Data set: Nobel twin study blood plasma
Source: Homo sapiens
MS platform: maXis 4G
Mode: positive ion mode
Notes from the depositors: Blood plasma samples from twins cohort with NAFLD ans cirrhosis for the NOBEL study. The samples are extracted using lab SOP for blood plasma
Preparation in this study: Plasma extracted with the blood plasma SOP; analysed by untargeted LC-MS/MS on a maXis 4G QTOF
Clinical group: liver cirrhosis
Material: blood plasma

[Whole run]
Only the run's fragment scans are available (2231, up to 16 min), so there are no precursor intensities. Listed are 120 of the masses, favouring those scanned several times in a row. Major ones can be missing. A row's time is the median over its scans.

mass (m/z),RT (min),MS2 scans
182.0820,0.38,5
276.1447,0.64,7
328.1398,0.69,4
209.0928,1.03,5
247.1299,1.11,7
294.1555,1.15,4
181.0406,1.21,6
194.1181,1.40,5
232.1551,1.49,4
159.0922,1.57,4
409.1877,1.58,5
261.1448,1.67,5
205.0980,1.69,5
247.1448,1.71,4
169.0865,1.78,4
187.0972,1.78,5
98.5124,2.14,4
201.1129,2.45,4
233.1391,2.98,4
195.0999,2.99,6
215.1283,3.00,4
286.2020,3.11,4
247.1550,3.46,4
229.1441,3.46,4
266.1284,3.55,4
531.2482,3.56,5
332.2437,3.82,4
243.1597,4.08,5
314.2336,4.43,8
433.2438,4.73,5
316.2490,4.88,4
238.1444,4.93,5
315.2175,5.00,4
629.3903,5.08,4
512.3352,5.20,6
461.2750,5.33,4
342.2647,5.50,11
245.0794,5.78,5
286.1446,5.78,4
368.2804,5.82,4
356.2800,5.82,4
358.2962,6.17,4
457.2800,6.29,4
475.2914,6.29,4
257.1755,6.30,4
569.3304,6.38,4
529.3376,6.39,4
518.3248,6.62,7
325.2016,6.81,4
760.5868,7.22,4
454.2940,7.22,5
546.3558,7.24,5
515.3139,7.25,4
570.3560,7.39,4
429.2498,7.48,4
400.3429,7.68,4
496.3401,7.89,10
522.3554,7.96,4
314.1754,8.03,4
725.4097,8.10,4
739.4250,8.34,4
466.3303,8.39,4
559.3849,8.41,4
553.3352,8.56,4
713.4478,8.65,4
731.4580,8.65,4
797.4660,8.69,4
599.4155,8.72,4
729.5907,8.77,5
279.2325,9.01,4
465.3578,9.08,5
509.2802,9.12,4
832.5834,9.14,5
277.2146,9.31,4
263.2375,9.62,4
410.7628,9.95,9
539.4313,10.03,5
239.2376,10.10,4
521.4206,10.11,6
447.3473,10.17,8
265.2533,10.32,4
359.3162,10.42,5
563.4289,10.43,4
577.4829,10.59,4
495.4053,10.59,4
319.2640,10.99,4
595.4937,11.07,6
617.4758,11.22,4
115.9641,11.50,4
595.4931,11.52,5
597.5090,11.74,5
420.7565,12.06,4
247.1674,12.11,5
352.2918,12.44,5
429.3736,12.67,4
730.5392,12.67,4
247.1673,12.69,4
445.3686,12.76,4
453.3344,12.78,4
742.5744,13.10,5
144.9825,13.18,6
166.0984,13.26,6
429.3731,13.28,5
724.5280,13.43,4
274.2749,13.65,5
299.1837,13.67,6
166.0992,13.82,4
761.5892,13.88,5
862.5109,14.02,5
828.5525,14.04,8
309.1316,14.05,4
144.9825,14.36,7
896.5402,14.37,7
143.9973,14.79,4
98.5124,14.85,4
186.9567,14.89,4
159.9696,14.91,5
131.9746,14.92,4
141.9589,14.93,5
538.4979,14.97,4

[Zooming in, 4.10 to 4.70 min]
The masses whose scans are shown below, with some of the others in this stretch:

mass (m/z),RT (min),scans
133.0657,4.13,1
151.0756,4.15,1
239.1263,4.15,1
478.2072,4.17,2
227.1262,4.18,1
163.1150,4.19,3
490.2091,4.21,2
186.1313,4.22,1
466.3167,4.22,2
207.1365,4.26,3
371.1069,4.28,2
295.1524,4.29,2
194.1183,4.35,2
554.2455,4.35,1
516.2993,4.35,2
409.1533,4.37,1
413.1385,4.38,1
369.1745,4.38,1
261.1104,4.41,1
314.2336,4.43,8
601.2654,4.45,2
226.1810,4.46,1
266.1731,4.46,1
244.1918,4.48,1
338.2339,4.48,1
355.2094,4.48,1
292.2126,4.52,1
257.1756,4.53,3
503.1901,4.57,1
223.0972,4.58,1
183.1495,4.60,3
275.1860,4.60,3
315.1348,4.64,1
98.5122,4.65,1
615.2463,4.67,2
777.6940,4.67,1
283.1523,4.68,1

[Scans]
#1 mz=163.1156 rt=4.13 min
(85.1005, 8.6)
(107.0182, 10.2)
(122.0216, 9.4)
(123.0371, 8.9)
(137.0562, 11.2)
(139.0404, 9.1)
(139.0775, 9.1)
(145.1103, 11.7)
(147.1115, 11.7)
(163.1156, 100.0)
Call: Tentative composition C8H19OS+. This scan alone may not settle the call.

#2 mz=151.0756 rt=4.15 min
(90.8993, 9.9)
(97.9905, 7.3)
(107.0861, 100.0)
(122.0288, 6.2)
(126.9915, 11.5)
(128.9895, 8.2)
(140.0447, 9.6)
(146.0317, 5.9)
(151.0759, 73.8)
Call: Likely formula C9H10O2 ([M+H]+, ion C9H11O2+).
Structure candidates for C9H10O2 [M+H]+, most likely first:
  3,5-dimethylbenzoic acid, Cc1cc(C)cc(C(=O)O)c1, p=0.28
  bicyclo[4.2.1]non-7-ene-3,4-dione, O=C1CC2C=CC(CC1=O)C2, p=0.06
  3-oxatricyclo[5.2.1.02,6]dec-8-en-5-one, O=C1COC2C3C=CC(C3)C12, p=0.05
  2,4-dimethylbenzoic acid, Cc1ccc(C(=O)O)c(C)c1, p=0.04
  Phenethyl formate, O=COCCc1ccccc1, p=0.04
  other, p=0.53

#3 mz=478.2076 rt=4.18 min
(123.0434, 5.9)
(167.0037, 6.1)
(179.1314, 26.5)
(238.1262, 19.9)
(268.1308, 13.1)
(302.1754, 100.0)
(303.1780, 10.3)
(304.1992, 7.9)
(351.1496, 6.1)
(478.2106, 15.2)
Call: Tentative composition C24H32NO9+.

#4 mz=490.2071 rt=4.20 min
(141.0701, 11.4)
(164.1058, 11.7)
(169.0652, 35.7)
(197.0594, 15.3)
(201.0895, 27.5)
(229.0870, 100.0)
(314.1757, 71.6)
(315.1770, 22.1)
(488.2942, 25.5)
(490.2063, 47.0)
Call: Tentative composition C25H32NO9+. This scan alone may not settle the call.

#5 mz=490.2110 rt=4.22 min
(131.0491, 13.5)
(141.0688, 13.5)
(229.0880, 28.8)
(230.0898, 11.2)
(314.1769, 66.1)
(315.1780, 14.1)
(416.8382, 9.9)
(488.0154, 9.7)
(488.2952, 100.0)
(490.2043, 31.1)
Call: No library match. No formula scored well. Mass differences fit C6H8O6 to 314.1769.

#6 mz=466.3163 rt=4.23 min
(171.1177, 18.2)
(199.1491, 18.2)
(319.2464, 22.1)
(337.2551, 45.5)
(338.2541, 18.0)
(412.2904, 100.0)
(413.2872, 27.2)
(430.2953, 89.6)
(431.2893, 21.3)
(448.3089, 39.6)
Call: Composition C26H44NO6+; not identified further. This scan alone may not settle the call.

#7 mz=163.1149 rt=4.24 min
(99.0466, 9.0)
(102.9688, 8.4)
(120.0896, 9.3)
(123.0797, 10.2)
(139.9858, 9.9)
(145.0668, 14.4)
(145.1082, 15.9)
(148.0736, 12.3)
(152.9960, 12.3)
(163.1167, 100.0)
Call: Tentative composition C8H19OS+. This scan alone may not settle the call.

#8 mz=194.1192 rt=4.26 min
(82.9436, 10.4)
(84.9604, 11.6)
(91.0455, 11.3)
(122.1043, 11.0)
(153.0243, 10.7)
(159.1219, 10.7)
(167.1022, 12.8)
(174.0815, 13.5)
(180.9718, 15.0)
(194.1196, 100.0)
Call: Tentative composition C11H16NO2+. This scan alone may not settle the call.

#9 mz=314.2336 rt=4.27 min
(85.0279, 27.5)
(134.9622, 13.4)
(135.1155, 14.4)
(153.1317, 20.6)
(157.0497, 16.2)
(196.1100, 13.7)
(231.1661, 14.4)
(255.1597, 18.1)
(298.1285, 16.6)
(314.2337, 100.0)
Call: Assigned product ions: 255.1597 C14H23O4+, 157.0497 C7H9O4+, 85.0279 C4H5O2+. Tentative composition C17H32NO4+.

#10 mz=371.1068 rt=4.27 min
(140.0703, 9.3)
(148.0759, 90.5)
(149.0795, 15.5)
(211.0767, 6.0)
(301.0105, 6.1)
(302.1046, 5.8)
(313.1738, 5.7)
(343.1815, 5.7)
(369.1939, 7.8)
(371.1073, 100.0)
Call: Fragments: 211.0767 C14H11O2+, 148.0759 C9H10NO+, 140.0703 C7H10NO2+. Tentative composition C19H19N2O4S+.

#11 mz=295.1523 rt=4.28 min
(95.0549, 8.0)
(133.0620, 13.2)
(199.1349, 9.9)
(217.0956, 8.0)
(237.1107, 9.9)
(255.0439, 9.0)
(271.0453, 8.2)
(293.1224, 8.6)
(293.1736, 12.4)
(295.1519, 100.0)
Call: Composition C14H24NaO5+; not identified further. This ion alone may not settle the call.

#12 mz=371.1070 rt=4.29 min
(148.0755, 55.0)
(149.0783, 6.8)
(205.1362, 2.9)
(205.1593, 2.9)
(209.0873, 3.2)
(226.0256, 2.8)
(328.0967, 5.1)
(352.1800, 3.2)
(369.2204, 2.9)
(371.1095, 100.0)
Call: Tentative composition C19H19N2O4S+. This scan alone may not settle the call.

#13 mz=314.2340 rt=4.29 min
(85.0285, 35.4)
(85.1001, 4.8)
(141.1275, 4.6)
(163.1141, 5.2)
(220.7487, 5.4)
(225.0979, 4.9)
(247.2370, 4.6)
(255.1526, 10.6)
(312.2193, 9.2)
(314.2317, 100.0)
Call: Assigned product ions: 141.1275 C9H17O+, 85.0285 C4H5O2+. Tentative composition C17H32NO4+.

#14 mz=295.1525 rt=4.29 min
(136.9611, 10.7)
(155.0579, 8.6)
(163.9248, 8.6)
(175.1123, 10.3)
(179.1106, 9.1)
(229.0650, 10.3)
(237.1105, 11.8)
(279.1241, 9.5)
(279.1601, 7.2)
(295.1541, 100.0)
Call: Composition C14H24NaO5+; not identified further. This ion alone may not settle the call.

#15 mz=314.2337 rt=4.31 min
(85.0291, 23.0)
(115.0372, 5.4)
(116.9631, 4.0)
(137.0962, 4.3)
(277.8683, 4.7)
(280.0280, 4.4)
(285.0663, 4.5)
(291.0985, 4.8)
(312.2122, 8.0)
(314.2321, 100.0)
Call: Fragment formulas: 137.0962 C9H13O+, 85.0291 C4H5O2+. Tentative composition C17H32NO4+.

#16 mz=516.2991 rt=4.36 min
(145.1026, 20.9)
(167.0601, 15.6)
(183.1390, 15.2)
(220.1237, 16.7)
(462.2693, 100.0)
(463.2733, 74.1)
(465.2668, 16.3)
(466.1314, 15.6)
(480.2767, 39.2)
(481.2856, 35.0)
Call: Fragment formulas: 463.2733 C23H43O7S+, 462.2693 C26H40NO4S+. Composition C26H46NO7S+; not identified further.

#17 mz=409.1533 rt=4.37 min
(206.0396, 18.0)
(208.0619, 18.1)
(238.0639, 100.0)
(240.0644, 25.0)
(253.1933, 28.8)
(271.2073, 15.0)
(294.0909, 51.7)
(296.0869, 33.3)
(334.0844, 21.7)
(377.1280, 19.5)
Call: Peaks explained: 334.0844 C17H17ClNO4+, 294.0909 C15H17ClNO3+, 240.0644 C8H15ClNO5+, 238.0639 C12H13ClNO2+. [M+H]+ of C20H25ClN2O5; best candidate, uncertain: amlodipine, CCOC(=O)C1=C(COCCN)NC(C)=C(C(=O)OC)C1c1ccccc1Cl.
Structure candidates for C20H25ClN2O5 [M+H]+, most likely first:
  amlodipine, CCOC(=O)C1=C(COCCN)NC(C)=C(C(=O)OC)C1c1ccccc1Cl, p=0.72
  other, p=0.28

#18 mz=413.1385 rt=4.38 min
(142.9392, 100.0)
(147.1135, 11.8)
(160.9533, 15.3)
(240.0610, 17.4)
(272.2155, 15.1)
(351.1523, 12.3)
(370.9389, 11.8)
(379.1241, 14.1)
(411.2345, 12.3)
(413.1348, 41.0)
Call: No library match. No formula scored well.

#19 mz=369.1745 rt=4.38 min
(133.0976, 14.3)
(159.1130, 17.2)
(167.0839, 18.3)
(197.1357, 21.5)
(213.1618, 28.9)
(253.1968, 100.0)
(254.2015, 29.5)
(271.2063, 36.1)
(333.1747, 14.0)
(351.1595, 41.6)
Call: Peaks explained: 271.2063 C19H27O+, 197.1357 C12H21S+. Composition C19H29O5S+; not identified further.

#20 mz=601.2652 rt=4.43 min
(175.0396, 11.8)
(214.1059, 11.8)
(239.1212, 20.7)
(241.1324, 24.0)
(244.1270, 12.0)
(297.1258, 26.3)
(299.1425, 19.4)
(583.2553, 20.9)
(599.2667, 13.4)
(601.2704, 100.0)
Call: Tentative composition C33H37N4O7+. This scan alone may not settle the call.

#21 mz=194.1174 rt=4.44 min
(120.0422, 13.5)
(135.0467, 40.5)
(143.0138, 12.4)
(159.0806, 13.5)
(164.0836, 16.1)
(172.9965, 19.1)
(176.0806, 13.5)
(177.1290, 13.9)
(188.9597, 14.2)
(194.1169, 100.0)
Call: Composition C11H16NO2+; not identified further. This scan alone may not settle the call.

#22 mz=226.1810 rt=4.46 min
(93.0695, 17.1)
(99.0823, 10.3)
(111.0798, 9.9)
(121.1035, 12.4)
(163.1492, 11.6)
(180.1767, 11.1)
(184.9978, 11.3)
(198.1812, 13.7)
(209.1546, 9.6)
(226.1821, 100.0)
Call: Fragments: 163.1492 C12H19+, 111.0798 C7H11O+, 93.0695 C7H9+. Tentative composition C13H24NO2+.

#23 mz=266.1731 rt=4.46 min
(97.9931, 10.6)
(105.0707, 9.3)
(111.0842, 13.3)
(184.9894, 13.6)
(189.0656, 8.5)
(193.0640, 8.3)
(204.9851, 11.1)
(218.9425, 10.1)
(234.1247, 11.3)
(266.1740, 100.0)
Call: Composition C13H25NNaO3+; not identified further. This ion alone may not settle the call.

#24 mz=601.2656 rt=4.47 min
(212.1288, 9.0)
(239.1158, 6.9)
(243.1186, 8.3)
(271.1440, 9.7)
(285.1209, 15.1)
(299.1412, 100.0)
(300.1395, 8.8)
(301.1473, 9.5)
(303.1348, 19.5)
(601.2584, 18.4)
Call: Assigned ions: 303.1348 C16H19N2O4+, 300.1395 C21H18NO+, 299.1412 C17H19N2O3+, 285.1209 C11H17N4O5+, 271.1440 C16H19N2O2+, 212.1288 C11H18NO3+. Tentative composition C33H37N4O7+. Class: Tetrapyrroles and derivatives.

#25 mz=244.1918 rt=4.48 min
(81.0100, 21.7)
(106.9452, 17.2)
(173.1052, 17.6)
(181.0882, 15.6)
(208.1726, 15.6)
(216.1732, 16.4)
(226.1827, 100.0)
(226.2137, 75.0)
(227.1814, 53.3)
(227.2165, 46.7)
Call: Tentative composition C13H26NO3+. Much of the strong signal is not assigned to this ion.

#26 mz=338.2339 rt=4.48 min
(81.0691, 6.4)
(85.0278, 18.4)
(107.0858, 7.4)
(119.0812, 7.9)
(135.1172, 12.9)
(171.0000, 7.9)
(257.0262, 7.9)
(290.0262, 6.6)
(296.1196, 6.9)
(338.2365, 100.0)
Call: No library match. No formula scored well. Low-mass fragments fit 135.1172 C10H15+, 119.0812 C4H11N2O2+, 107.0858 C8H11+, 85.0278 C4H5O2+.

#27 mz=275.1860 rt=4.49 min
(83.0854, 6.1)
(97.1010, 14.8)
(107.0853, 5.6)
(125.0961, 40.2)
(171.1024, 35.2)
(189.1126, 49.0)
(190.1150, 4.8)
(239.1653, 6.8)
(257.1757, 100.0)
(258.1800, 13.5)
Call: Peaks explained: 257.1757 C14H25O4+, 189.1126 C9H17O4+. Composition C14H27O5+; not identified further.

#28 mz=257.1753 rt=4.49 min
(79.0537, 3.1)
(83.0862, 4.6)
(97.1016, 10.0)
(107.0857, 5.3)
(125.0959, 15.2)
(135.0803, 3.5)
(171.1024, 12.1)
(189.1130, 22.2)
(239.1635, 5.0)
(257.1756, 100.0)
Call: Peaks explained: 189.1130 C9H17O4+, 125.0959 C8H13O+. Composition C14H25O4+; not identified further.

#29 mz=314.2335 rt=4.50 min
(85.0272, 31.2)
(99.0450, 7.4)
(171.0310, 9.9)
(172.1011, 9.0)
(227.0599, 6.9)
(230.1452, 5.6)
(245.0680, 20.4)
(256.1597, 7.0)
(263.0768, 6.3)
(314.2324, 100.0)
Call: Tentative composition C17H32NO4+. This scan alone may not settle the call.

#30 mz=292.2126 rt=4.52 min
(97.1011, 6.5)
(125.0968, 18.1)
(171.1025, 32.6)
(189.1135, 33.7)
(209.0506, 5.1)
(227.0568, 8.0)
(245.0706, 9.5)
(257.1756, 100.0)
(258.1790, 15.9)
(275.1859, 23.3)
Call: Fragments: 275.1859 C14H27O5+, 257.1756 C14H25O4+, 189.1135 C9H17O4+, 125.0968 C8H13O+. [M+NH4]+ of C14H26O5; best candidate, uncertain: neopentyl glycol azelate, CC(C)(CO)COC(=O)CCCCCCCC(=O)O. Class: Hydroxy acids and derivatives.
Structure candidates for C14H26O5 [M+NH4]+, most likely first:
  neopentyl glycol azelate, CC(C)(CO)COC(=O)CCCCCCCC(=O)O, p=0.52
  9-(5-hydroxypentoxy)-9-oxononanoic acid, O=C(O)CCCCCCCC(=O)OCCCCCO, p=0.04
  other, p=0.44

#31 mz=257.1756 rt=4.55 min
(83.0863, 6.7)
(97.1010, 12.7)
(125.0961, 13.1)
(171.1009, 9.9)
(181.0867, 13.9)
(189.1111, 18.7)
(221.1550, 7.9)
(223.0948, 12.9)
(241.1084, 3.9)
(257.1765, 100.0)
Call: Elutes with scan 30, and the two masses fit one molecule, C14H26O5, as [M+NH4]+ there and [M+H-H2O]+ here. That would make the ion C14H25O4+.

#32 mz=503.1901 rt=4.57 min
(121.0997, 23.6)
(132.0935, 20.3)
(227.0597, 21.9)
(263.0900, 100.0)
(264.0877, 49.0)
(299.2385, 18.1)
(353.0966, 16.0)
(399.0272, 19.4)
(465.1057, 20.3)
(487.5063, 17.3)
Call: Tentative composition C24H32NaO10+.

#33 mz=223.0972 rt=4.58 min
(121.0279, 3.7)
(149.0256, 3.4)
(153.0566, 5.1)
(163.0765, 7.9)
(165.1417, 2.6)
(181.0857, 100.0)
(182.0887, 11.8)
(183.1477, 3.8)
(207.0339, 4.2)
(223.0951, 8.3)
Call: Composition C12H15O4+; not identified further. This scan alone may not settle the call.

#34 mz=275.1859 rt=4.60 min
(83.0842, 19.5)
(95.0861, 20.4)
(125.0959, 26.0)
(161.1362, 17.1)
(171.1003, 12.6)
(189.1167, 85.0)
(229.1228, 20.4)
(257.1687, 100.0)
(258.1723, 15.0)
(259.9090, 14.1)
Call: Elutes with scan 30, and together they fit one molecule, C14H26O5, as [M+NH4]+ there and [M+H]+ here. From this scan alone: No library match. No formula scored well. Low-mass fragments fit 95.0861 C7H11+.

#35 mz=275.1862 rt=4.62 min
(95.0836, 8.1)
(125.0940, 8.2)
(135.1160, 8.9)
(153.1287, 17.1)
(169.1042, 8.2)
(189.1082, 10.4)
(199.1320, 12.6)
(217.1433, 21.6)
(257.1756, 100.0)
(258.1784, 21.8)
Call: Appears at about the same time as scan 30, and together they fit one molecule, C14H26O5, as [M+NH4]+ there and [M+H]+ here. So this ion is probably C14H27O5+.

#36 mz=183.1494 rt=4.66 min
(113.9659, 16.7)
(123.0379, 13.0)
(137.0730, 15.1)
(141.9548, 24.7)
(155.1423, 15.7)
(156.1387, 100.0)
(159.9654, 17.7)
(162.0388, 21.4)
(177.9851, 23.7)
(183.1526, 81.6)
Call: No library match. No formula scored well. Mass differences fit HCN to 156.1387.

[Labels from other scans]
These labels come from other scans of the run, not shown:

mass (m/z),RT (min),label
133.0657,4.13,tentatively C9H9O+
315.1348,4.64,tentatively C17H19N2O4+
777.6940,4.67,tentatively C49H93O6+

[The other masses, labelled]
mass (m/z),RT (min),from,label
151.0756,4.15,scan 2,probably C9H10O2 [M+H]+
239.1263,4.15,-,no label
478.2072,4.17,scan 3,tentatively C24H32NO9+
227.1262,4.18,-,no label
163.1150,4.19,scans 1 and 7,tentatively C8H19OS+
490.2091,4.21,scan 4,tentatively C25H32NO9+
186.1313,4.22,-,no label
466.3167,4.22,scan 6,probably C26H44NO6+
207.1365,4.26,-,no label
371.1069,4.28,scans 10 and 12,tentatively C19H19N2O4S+
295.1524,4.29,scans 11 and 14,probably C14H24NaO5+
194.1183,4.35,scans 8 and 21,tentatively C11H16NO2+
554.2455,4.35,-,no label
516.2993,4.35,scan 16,C26H46NO7S+
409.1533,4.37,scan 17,"tentatively amlodipine, C20H25ClN2O5 [M+H]+"
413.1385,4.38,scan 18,no label
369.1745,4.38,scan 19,probably C19H29O5S+
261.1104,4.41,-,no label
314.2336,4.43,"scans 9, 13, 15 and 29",tentatively C17H32NO4+
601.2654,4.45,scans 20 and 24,tentatively C33H37N4O7+
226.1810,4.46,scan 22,tentatively C13H24NO2+
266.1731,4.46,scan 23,probably C13H25NNaO3+
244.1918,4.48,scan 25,tentatively C13H26NO3+ (the spectrum may be mixed)
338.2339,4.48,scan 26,no label
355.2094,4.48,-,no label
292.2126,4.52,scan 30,"tentatively neopentyl glycol azelate, C14H26O5 [M+NH4]+, usually a lab contaminant"
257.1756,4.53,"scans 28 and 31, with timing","probably [M+H-H2O]+ of the molecule that gives 292.2126 (tentatively neopentyl glycol azelate), usually a lab contaminant"
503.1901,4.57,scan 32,tentatively C24H32NaO10+
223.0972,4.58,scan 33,probably C12H15O4+
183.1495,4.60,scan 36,no label
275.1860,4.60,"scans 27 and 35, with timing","probably [M+H]+ of the molecule that gives 292.2126 (tentatively neopentyl glycol azelate), usually a lab contaminant"
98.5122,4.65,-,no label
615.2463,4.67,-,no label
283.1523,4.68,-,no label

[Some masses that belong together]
- At 4.52 min, 3 masses probably come from one molecule, tentatively neopentyl glycol azelate (C14H26O5), usually a lab contaminant: 292.2126 [M+NH4]+, 275.1860 [M+H]+ and 257.1756 [M+H-H2O]+.